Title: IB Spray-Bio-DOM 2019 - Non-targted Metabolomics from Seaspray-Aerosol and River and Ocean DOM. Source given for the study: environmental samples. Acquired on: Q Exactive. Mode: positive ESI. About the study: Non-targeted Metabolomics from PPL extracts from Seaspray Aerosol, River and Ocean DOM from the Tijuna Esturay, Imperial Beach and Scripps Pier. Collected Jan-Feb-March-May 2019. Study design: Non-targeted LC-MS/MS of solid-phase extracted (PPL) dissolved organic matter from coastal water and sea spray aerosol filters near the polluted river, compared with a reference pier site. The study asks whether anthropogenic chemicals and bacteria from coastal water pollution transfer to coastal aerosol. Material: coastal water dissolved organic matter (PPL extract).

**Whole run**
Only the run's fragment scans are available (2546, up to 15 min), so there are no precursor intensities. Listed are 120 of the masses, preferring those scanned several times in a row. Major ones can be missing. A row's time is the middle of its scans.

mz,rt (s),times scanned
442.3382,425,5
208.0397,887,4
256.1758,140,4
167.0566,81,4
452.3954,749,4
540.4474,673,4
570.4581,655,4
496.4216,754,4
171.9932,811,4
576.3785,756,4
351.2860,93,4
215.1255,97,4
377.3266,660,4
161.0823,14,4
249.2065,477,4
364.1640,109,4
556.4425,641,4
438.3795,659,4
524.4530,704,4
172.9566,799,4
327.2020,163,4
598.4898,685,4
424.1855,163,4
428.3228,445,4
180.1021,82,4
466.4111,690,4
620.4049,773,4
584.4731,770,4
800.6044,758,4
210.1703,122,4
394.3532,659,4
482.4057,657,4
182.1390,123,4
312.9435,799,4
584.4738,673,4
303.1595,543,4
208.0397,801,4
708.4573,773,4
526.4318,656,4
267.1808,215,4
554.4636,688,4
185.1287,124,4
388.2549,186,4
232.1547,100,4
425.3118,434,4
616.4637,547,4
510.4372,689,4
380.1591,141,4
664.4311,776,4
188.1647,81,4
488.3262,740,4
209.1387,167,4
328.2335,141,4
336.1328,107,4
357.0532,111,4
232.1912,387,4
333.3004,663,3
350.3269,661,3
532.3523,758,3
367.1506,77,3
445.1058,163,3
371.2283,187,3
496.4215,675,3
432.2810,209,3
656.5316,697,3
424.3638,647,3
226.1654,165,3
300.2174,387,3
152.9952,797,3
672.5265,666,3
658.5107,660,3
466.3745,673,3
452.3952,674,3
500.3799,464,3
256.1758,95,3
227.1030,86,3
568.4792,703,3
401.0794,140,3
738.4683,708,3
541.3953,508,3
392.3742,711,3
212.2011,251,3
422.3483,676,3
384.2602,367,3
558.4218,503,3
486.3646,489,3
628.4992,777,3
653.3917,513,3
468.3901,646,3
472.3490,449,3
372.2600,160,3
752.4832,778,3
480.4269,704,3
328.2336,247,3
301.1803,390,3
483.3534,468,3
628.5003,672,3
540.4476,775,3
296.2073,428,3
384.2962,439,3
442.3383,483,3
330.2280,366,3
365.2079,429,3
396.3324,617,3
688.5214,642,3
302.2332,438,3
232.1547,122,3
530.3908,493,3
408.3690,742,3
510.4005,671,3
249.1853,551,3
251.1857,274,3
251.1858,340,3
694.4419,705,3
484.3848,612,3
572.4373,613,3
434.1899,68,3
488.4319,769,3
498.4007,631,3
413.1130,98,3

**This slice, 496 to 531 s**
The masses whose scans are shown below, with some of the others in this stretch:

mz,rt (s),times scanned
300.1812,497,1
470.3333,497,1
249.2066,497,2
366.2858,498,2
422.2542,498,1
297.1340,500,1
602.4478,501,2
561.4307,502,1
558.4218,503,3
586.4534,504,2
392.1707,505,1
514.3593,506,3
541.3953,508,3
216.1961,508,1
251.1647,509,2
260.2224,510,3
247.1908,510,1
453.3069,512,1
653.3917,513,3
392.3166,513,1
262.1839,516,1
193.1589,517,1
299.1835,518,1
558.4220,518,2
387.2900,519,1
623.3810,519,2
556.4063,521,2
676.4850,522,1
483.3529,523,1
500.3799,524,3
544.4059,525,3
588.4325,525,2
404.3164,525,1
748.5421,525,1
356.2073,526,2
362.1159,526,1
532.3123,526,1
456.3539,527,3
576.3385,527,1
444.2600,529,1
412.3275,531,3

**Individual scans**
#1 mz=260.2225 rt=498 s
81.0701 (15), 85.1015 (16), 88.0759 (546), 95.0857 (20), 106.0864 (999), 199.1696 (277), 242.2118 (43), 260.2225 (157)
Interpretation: Likely N,N-bis(2-hydroxyethyl)decanamide, CCCCCCCCCC(=O)N(CCO)CCO (C14H29NO3, [M+H]+). Confidence 0.77. Class: Fatty Acyls.
Peaks:
- 260.2225 C14H30NO3+ (precursor)
- 242.2118 C14H28NO2+ (H2O lost)
- 199.1696 C12H23O2+ (C2H7NO lost)
- 106.0864 C4H12NO2+ from *N(CCO)CCO
- 88.0759 C4H10NO+
Structure candidates for C14H29NO3 [M+H]+, most likely first:
- N,N-bis(2-hydroxyethyl)decanamide, CCCCCCCCCC(=O)N(CCO)CCO (77%)
- something else (23%)

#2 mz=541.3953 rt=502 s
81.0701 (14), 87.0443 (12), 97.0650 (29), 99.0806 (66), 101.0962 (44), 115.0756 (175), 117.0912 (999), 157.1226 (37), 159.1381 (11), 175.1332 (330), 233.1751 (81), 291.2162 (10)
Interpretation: [M+H]+ of C27H56O10; best candidate, uncertain: PPG (9), CC(O)COC(C)COC(C)COC(C)COC(C)COC(C)COC(C)COC(C)COC(C)CO. Confidence 0.67. Class: Organooxygen compounds.
Peaks:
- 233.1751 C12H25O4+
- 175.1332 C9H19O3+
- 117.0912 C6H13O2+
- 115.0756 C6H11O2+
- 101.0962 C6H13O+
- 99.0806 C6H11O+
Structure candidates for C27H56O10 [M+H]+, most likely first:
- PPG (9), CC(O)COC(C)COC(C)COC(C)COC(C)COC(C)COC(C)COC(C)COC(C)CO (67%)
- something else (33%)

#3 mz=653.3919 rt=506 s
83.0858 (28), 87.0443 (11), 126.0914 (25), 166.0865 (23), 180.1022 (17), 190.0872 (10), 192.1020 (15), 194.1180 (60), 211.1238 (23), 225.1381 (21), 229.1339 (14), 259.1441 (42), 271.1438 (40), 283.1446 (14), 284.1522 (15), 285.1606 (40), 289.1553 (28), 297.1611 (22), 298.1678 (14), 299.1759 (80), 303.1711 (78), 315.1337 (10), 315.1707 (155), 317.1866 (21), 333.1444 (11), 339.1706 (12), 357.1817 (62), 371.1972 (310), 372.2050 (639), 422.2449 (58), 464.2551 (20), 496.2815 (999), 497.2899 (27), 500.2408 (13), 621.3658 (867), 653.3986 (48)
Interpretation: C36H53N4O7+; most likely C36H52N4O7 as [M+H]+. No structure assigned. Confidence 0.70.
Peaks:
- 653.3986 C36H53N4O7+ (precursor)
- 621.3658 C35H49N4O6+ (CH4O lost)
- 496.2815 C28H38N3O5+
- 422.2449 C25H32N3O3+
- 372.2050 C21H28N2O4+•
- 371.1972 C21H27N2O4+
- 357.1817 C20H25N2O4+
- 315.1707 C18H23N2O3+
- 303.1711 C17H23N2O3+
- 299.1759 C18H23N2O2+
- 259.1441 C15H19N2O2+
- 194.1180 C11H16NO2+

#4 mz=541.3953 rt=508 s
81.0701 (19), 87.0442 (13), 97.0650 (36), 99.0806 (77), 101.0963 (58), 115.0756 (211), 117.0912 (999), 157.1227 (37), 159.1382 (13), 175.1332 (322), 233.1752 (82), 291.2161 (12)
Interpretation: [M+H]+ of C27H56O10; best candidate, uncertain: PPG (9), CC(O)COC(C)COC(C)COC(C)COC(C)COC(C)COC(C)COC(C)COC(C)CO. Confidence 0.67. Class: Organooxygen compounds.
Peaks:
- 233.1752 C12H25O4+
- 175.1332 C9H19O3+
- 117.0912 C6H13O2+
- 115.0756 C6H11O2+
- 101.0963 C6H13O+
- 99.0806 C6H11O+
Structure candidates for C27H56O10 [M+H]+, most likely first:
- PPG (9), CC(O)COC(C)COC(C)COC(C)COC(C)COC(C)COC(C)COC(C)COC(C)CO (67%)
- something else (33%)

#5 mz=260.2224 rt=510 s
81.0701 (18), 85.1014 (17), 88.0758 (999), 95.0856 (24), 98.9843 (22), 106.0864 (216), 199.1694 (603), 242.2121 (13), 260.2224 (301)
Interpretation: Level 3: related to the [M+H]+ ion of Lauryl diethanolamide, CCCCCCCCCCCC(=O)N(CCO)CCO, with -C2H4 (-28.0313 Da). Formula C14H29NO3, [M+H]+. Suggests C2H4 fewer (chain two carbons shorter). The scaffold is a hypothesis.
Peaks:
- 260.2224 C14H30NO3+ (precursor)
- 242.2121 C14H28NO2+ (H2O lost)
- 199.1694 C12H23O2+ (C2H7NO lost)
- 106.0864 C4H12NO2+
- 95.0856 C7H11+
- 88.0758 C4H10NO+
- 85.1014 C6H13+
- 81.0701 C6H9+

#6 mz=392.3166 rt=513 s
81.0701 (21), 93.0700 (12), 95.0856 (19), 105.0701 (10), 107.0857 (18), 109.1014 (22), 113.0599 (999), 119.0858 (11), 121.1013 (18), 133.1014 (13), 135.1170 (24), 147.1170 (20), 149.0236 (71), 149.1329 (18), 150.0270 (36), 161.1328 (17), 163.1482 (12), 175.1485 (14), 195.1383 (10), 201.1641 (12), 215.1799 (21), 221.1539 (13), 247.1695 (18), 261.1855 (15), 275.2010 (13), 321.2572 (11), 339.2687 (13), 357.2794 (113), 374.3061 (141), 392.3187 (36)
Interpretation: Tentative composition C24H42NO3+. Confidence 0.83.
Peaks:
- 392.3187 C24H42NO3+ (precursor)
- 374.3061 C24H40NO2+ (H2O lost)
- 357.2794 C24H37O2+ (H2O + NH3 lost)
- 149.0236 C8H5O3+
- 113.0599 C6H9O2+

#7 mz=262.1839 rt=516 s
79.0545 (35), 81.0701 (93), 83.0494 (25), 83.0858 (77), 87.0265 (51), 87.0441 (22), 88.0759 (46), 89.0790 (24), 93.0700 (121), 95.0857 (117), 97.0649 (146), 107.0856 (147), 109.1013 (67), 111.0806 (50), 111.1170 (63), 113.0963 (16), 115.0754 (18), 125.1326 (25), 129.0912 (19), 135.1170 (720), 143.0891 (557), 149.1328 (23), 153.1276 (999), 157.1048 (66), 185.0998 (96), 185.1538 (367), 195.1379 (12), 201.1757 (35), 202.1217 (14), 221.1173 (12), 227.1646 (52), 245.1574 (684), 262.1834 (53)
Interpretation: Formula only (level 4): ion C13H28NO2S+; adduct uncertain.
Peaks:
- 262.1834 C13H28NO2S+ (precursor)
- 245.1574 C13H25O2S+ (NH3 lost)
- 185.1538 C11H21O2+ (C2H7NS lost)
- 185.0998 C10H17OS+
- 157.1048 C9H17S+
- 153.1276 C10H17O+
- 143.0891 C8H15S+
- 135.1170 C10H15+
- 111.1170 C8H15+
- 111.0806 C7H11O+
- 109.1013 C8H13+
- 107.0856 C8H11+
- 97.0649 C6H9O+
- 95.0857 C7H11+
- 93.0700 C7H9+
- 88.0759 C4H10NO+
- 87.0265 C4H7S+
- 83.0858 C6H11+
- 81.0701 C6H9+

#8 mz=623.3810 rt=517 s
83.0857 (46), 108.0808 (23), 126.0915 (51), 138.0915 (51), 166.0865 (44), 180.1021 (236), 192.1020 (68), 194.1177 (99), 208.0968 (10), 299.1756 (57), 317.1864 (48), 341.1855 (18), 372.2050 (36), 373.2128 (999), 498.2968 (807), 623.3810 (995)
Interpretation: C35H51N4O6+; most likely C35H50N4O6 as [M+H]+. No structure assigned. Confidence 0.87. Class: Tetrapyrroles and derivatives.
Peaks:
- 623.3810 C35H51N4O6+ (precursor)
- 498.2968 C28H40N3O5+
- 373.2128 C21H29N2O4+
- 317.1864 C18H25N2O3+
- 299.1756 C18H23N2O2+
- 194.1177 C11H16NO2+
- 192.1020 C11H14NO2+
- 180.1021 C10H14NO2+
- 166.0865 C9H12NO2+
- 138.0915 C8H12NO+
- 126.0915 C7H12NO+
- 83.0857 C6H11+

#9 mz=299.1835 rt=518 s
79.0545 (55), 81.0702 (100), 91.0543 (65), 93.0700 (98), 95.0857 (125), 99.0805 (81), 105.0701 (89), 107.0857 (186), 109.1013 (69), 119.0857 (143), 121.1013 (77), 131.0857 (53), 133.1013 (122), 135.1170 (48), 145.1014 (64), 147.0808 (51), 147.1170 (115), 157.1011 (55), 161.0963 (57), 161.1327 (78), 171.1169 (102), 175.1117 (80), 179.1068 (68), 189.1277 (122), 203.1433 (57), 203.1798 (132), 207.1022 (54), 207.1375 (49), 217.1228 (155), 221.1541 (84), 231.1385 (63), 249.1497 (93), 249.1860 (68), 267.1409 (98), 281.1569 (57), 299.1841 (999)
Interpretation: C14H28NaO5+; most likely C14H28O5 as [M+Na]+. No structure assigned. Another ion of the same compound would help confirm this. Confidence 0.92.
Peaks:
- 299.1841 C14H28NaO5+ (precursor)
- 221.1541 C14H21O2+
- 207.1375 C13H19O2+
- 203.1433 C14H19O+
- 189.1277 C13H17O+
- 179.1068 C11H15O2+
- 175.1117 C12H15O+
- 171.1169 C13H15+
- 161.1327 C12H17+
- 161.0963 C11H13O+
- 157.1011 C12H13+
- 147.1170 C11H15+
- 147.0808 C10H11O+
- 145.1014 C11H13+
- 135.1170 C10H15+
- 131.0857 C10H11+
- 121.1013 C9H13+
- 119.0857 C9H11+
- 109.1013 C8H13+
- 107.0857 C8H11+
- 105.0701 C8H9+
- 99.0805 C6H11O+
- 95.0857 C7H11+
- 93.0700 C7H9+
- 91.0543 C7H7+
- 81.0702 C6H9+
- 79.0545 C6H7+

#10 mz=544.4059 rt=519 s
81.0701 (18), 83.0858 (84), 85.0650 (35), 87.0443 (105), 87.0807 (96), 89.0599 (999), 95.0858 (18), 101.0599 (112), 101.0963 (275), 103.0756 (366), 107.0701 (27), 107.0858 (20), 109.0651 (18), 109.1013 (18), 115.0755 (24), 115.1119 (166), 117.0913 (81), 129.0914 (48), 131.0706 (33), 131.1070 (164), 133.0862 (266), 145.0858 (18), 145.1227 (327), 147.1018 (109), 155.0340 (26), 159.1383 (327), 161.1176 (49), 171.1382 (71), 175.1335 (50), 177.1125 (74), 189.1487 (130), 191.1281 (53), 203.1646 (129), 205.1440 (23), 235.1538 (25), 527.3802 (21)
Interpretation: C26H58NO10+; most likely C26H54O10 as [M+NH4]+. No structure assigned. Confidence 0.92. Class: Organooxygen compounds. A better scan would help confirm this.
Peaks:
- 203.1646 C11H23O3+
- 191.1281 C9H19O4+
- 189.1487 C10H21O3+
- 177.1125 C8H17O4+
- 175.1335 C9H19O3+
- 171.1382 C10H19O2+
- 161.1176 C8H17O3+
- 159.1383 C9H19O2+
- 147.1018 C7H15O3+
- 145.1227 C8H17O2+
- 131.1070 C7H15O2+
- 129.0914 C7H13O2+
- 117.0913 C6H13O2+
- 115.1119 C7H15O+
- 103.0756 C5H11O2+
- 101.0963 C6H13O+
- 101.0599 C5H9O2+
- 89.0599 C4H9O2+
- 87.0807 C5H11O+
- 87.0443 C4H7O2+
- 83.0858 C6H11+

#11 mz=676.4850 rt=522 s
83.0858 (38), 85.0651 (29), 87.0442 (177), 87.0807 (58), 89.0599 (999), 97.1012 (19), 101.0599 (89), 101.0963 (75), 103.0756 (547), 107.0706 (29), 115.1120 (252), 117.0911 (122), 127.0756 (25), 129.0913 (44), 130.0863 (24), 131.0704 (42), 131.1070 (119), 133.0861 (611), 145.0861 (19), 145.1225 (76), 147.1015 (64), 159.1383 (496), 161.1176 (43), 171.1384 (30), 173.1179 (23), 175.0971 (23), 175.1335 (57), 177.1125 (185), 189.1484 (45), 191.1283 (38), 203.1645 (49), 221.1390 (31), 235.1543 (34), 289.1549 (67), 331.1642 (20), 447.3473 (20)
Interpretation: C32H70NO13+; most likely C32H66O13 as [M+NH4]+. No structure assigned. Confidence 0.98. Class: Organooxygen compounds.
Peaks:
- 203.1645 C11H23O3+
- 189.1484 C10H21O3+
- 177.1125 C8H17O4+
- 175.1335 C9H19O3+
- 161.1176 C8H17O3+
- 159.1383 C9H19O2+
- 147.1015 C7H15O3+
- 145.1225 C8H17O2+
- 131.1070 C7H15O2+
- 131.0704 C6H11O3+
- 129.0913 C7H13O2+
- 117.0911 C6H13O2+
- 115.1120 C7H15O+
- 103.0756 C5H11O2+
- 101.0963 C6H13O+
- 101.0599 C5H9O2+
- 89.0599 C4H9O2+
- 87.0807 C5H11O+
- 87.0442 C4H7O2+

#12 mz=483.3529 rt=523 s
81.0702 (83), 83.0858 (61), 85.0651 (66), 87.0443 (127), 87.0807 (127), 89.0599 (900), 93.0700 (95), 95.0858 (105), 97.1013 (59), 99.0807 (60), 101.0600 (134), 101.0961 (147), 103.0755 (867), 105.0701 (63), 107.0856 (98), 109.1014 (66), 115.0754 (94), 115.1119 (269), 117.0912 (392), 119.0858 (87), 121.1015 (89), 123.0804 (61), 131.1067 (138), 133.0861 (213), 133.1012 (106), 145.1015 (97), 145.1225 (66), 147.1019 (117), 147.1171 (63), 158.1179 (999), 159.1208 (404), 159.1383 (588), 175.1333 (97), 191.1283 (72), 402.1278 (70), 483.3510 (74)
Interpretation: C24H51O9+; most likely C24H50O9 as [M+H]+. No structure assigned. Confidence 0.96. Class: Organooxygen compounds.
Peaks:
- 483.3510 C24H51O9+ (precursor)
- 191.1283 C9H19O4+
- 175.1333 C9H19O3+
- 159.1383 C9H19O2+
- 147.1171 C11H15+
- 147.1019 C7H15O3+
- 145.1225 C8H17O2+
- 145.1015 C11H13+
- 131.1067 C7H15O2+
- 123.0804 C8H11O+
- 121.1015 C9H13+
- 119.0858 C9H11+
- 117.0912 C6H13O2+
- 115.1119 C7H15O+
- 115.0754 C6H11O2+
- 109.1014 C8H13+
- 107.0856 C8H11+
- 105.0701 C8H9+
- 103.0755 C5H11O2+
- 101.0961 C6H13O+
- 101.0600 C5H9O2+
- 99.0807 C6H11O+
- 97.1013 C7H13+
- 95.0858 C7H11+
- 93.0700 C7H9+
- 89.0599 C4H9O2+
- 87.0807 C5H11O+
- 87.0443 C4H7O2+
- 85.0651 C5H9O+
- 83.0858 C6H11+
- 81.0702 C6H9+

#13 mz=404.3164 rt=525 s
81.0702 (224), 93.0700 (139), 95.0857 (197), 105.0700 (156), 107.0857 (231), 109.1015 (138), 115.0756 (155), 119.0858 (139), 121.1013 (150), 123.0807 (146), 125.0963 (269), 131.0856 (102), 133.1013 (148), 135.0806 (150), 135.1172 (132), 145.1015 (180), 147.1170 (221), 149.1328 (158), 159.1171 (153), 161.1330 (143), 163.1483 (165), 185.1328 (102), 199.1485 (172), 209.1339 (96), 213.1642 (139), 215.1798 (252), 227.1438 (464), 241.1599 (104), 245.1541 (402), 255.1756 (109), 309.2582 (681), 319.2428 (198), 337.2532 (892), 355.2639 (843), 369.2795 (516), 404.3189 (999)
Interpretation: The ion is C25H42NO3+. Confidence 0.99. Class: Steroids and steroid derivatives.
Peaks:
- 404.3189 C25H42NO3+ (precursor)
- 369.2795 C25H37O2+ (H2O + NH3 lost)
- 355.2639 C24H35O2+
- 337.2532 C24H33O+
- 319.2428 C24H31+
- 309.2582 C23H33+
- 245.1541 C16H21O2+
- 215.1798 C16H23+
- 213.1642 C16H21+
- 199.1485 C15H19+
- 185.1328 C14H17+
- 163.1483 C12H19+
- 161.1330 C12H17+
- 159.1171 C12H15+
- 149.1328 C11H17+
- 147.1170 C11H15+
- 145.1015 C11H13+
- 135.1172 C10H15+
- 135.0806 C9H11O+
- 131.0856 C10H11+
- 125.0963 C8H13O+
- 123.0807 C8H11O+
- 121.1013 C9H13+
- 119.0858 C9H11+
- 115.0756 C6H11O2+
- 109.1015 C8H13+
- 107.0857 C8H11+
- 105.0700 C8H9+
- 95.0857 C7H11+
- 93.0700 C7H9+
- 81.0702 C6H9+

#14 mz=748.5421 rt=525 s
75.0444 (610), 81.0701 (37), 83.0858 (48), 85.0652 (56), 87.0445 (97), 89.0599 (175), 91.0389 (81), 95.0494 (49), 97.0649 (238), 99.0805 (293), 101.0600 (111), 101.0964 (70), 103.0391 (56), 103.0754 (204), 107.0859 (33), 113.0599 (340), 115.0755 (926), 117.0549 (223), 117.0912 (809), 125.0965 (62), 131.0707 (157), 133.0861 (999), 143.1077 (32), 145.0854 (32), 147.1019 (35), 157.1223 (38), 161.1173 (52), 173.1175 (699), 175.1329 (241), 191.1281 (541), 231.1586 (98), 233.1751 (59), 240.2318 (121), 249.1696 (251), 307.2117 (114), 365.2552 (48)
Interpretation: C36H78NO14+; most likely C36H74O14 as [M+NH4]+. No structure assigned. Confidence 0.80.
Peaks:
- 307.2117 C15H31O6+
- 249.1696 C12H25O5+
- 240.2318 C15H30NO+
- 233.1751 C12H25O4+
- 231.1586 C12H23O4+
- 191.1281 C9H19O4+
- 175.1329 C9H19O3+
- 173.1175 C9H17O3+
- 161.1173 C8H17O3+
- 131.0707 C6H11O3+
- 125.0965 C8H13O+
- 117.0912 C6H13O2+
- 117.0549 C5H9O3+
- 115.0755 C6H11O2+
- 113.0599 C6H9O2+
- 103.0754 C5H11O2+
- 103.0391 C4H7O3+
- 101.0964 C6H13O+
- 101.0600 C5H9O2+
- 99.0805 C6H11O+
- 97.0649 C6H9O+
- 95.0494 C6H7O+
- 91.0389 C3H7O3+
- 89.0599 C4H9O2+
- 87.0445 C4H7O2+
- 85.0652 C5H9O+
- 83.0858 C6H11+
- 75.0444 C3H7O2+

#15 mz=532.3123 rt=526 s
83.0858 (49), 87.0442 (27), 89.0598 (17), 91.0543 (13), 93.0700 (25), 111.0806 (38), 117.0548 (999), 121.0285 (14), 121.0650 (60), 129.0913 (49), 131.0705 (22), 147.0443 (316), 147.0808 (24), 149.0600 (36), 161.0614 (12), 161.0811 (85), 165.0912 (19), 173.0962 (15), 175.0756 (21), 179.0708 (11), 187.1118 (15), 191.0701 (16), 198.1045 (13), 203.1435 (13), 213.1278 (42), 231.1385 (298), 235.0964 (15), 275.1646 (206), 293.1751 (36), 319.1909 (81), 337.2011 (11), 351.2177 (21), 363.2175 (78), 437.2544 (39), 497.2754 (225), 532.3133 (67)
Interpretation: C26H46NO10+; most likely C26H42O10 as [M+NH4]+. No structure assigned. Confidence 0.95.
Peaks:
- 532.3133 C26H46NO10+ (precursor)
- 497.2754 C26H41O9+ (H2O + NH3 lost)
- 275.1646 C17H23O3+
- 231.1385 C15H19O2+
- 213.1278 C15H17O+
- 161.0811 C7H13O4+
- 147.0443 C9H7O2+
- 129.0913 C7H13O2+
- 121.0650 C8H9O+
- 117.0548 C5H9O3+
- 83.0858 C6H11+

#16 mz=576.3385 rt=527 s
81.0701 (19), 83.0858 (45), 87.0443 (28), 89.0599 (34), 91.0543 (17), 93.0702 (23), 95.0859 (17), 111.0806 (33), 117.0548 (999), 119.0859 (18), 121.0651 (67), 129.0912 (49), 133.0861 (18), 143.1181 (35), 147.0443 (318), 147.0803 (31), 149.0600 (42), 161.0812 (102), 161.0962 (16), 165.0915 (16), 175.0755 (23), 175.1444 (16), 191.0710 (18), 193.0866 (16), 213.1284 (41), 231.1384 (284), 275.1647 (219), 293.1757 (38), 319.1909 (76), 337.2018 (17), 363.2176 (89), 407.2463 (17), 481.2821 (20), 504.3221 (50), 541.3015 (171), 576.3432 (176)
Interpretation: C28H50NO11+; most likely C28H46O11 as [M+NH4]+. No structure assigned. Confidence 0.96.
Peaks:
- 576.3432 C28H50NO11+ (precursor)
- 541.3015 C28H45O10+ (H2O + NH3 lost)
- 275.1647 C17H23O3+
- 231.1384 C15H19O2+
- 213.1284 C15H17O+
- 161.0812 C7H13O4+
- 149.0600 C9H9O2+
- 147.0443 C9H7O2+
- 129.0912 C7H13O2+
- 121.0651 C8H9O+
- 117.0548 C5H9O3+
- 83.0858 C6H11+

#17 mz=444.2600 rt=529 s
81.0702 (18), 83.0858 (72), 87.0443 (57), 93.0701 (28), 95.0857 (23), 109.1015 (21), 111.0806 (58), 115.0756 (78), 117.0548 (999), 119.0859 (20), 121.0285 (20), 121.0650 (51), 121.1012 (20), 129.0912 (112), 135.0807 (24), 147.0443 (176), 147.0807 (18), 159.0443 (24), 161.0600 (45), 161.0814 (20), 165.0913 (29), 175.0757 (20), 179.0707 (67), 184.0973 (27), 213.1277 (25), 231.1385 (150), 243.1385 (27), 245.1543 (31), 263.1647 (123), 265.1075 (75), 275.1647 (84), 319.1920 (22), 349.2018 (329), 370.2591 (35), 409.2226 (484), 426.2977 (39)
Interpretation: C22H38NO8+; most likely C22H34O8 as [M+NH4]+. No structure assigned. Confidence 0.87.
Peaks:
- 409.2226 C22H33O7+ (H2O + NH3 lost)
- 349.2018 C20H29O5+
- 263.1647 C16H23O3+
- 231.1385 C15H19O2+
- 179.0707 C10H11O3+
- 161.0600 C10H9O2+
- 147.0443 C9H7O2+
- 129.0912 C7H13O2+
- 121.0650 C8H9O+
- 117.0548 C5H9O3+
- 115.0756 C6H11O2+
- 111.0806 C7H11O+
- 87.0443 C4H7O2+
- 83.0858 C6H11+

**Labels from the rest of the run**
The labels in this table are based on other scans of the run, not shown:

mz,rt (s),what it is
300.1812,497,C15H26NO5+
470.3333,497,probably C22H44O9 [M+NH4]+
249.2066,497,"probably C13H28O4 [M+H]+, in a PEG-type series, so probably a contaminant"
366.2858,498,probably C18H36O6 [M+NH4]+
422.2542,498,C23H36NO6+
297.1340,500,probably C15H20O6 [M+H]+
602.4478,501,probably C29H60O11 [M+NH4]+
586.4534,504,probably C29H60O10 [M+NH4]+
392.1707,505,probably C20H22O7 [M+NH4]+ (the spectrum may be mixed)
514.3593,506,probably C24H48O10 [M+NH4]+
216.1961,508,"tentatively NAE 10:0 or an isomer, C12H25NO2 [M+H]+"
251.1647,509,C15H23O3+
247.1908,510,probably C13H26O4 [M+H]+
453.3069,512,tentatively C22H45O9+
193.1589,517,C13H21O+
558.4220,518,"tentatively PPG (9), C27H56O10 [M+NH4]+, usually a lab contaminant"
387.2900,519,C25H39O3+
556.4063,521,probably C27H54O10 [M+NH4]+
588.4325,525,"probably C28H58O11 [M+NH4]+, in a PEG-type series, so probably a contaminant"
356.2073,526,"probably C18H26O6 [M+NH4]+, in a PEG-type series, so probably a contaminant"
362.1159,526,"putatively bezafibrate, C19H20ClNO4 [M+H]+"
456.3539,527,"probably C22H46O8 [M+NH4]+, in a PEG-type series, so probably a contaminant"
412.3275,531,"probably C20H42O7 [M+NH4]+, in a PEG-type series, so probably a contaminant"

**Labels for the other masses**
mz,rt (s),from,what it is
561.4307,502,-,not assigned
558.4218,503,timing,"probably [M+NH4]+ of the molecule that gives 541.3953 (tentatively PPG (9)), usually a lab contaminant"
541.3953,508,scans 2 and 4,"tentatively PPG (9), C27H56O10 [M+H]+, usually a lab contaminant"
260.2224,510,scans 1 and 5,"likely N,N-bis(2-hydroxyethyl)decanamide, C14H29NO3 [M+H]+, usually a lab contaminant"
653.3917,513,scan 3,probably C36H52N4O7 [M+H]+
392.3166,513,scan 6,tentatively C24H42NO3+
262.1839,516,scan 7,C13H28NO2S+
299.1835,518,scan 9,probably C14H28O5 [M+Na]+
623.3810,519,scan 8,probably C35H50N4O6 [M+H]+
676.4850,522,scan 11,"probably C32H66O13 [M+NH4]+, in a PEG-type series, so probably a contaminant"
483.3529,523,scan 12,probably C24H50O9 [M+H]+
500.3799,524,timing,probably [M+NH4]+ of the molecule that gives 483.3529 (C24H50O9)
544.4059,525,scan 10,"probably C26H54O10 [M+NH4]+, in a PEG-type series, so probably a contaminant"
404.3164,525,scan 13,C25H42NO3+
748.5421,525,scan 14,probably C36H74O14 [M+NH4]+
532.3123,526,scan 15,"probably C26H42O10 [M+NH4]+, in a PEG-type series, so probably a contaminant"
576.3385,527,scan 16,"probably C28H46O11 [M+NH4]+, in a PEG-type series, so probably a contaminant"
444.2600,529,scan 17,"probably C22H34O8 [M+NH4]+, in a PEG-type series, so probably a contaminant"

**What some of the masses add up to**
- At 508 s, 2 masses probably come from one molecule, tentatively PPG (9) (C27H56O10), usually a lab contaminant: 541.3953 [M+H]+ and 558.4218 [M+NH4]+.
- At 523 s, 2 masses probably come from one molecule, C24H50O9: 483.3529 [M+H]+ and 500.3799 [M+NH4]+.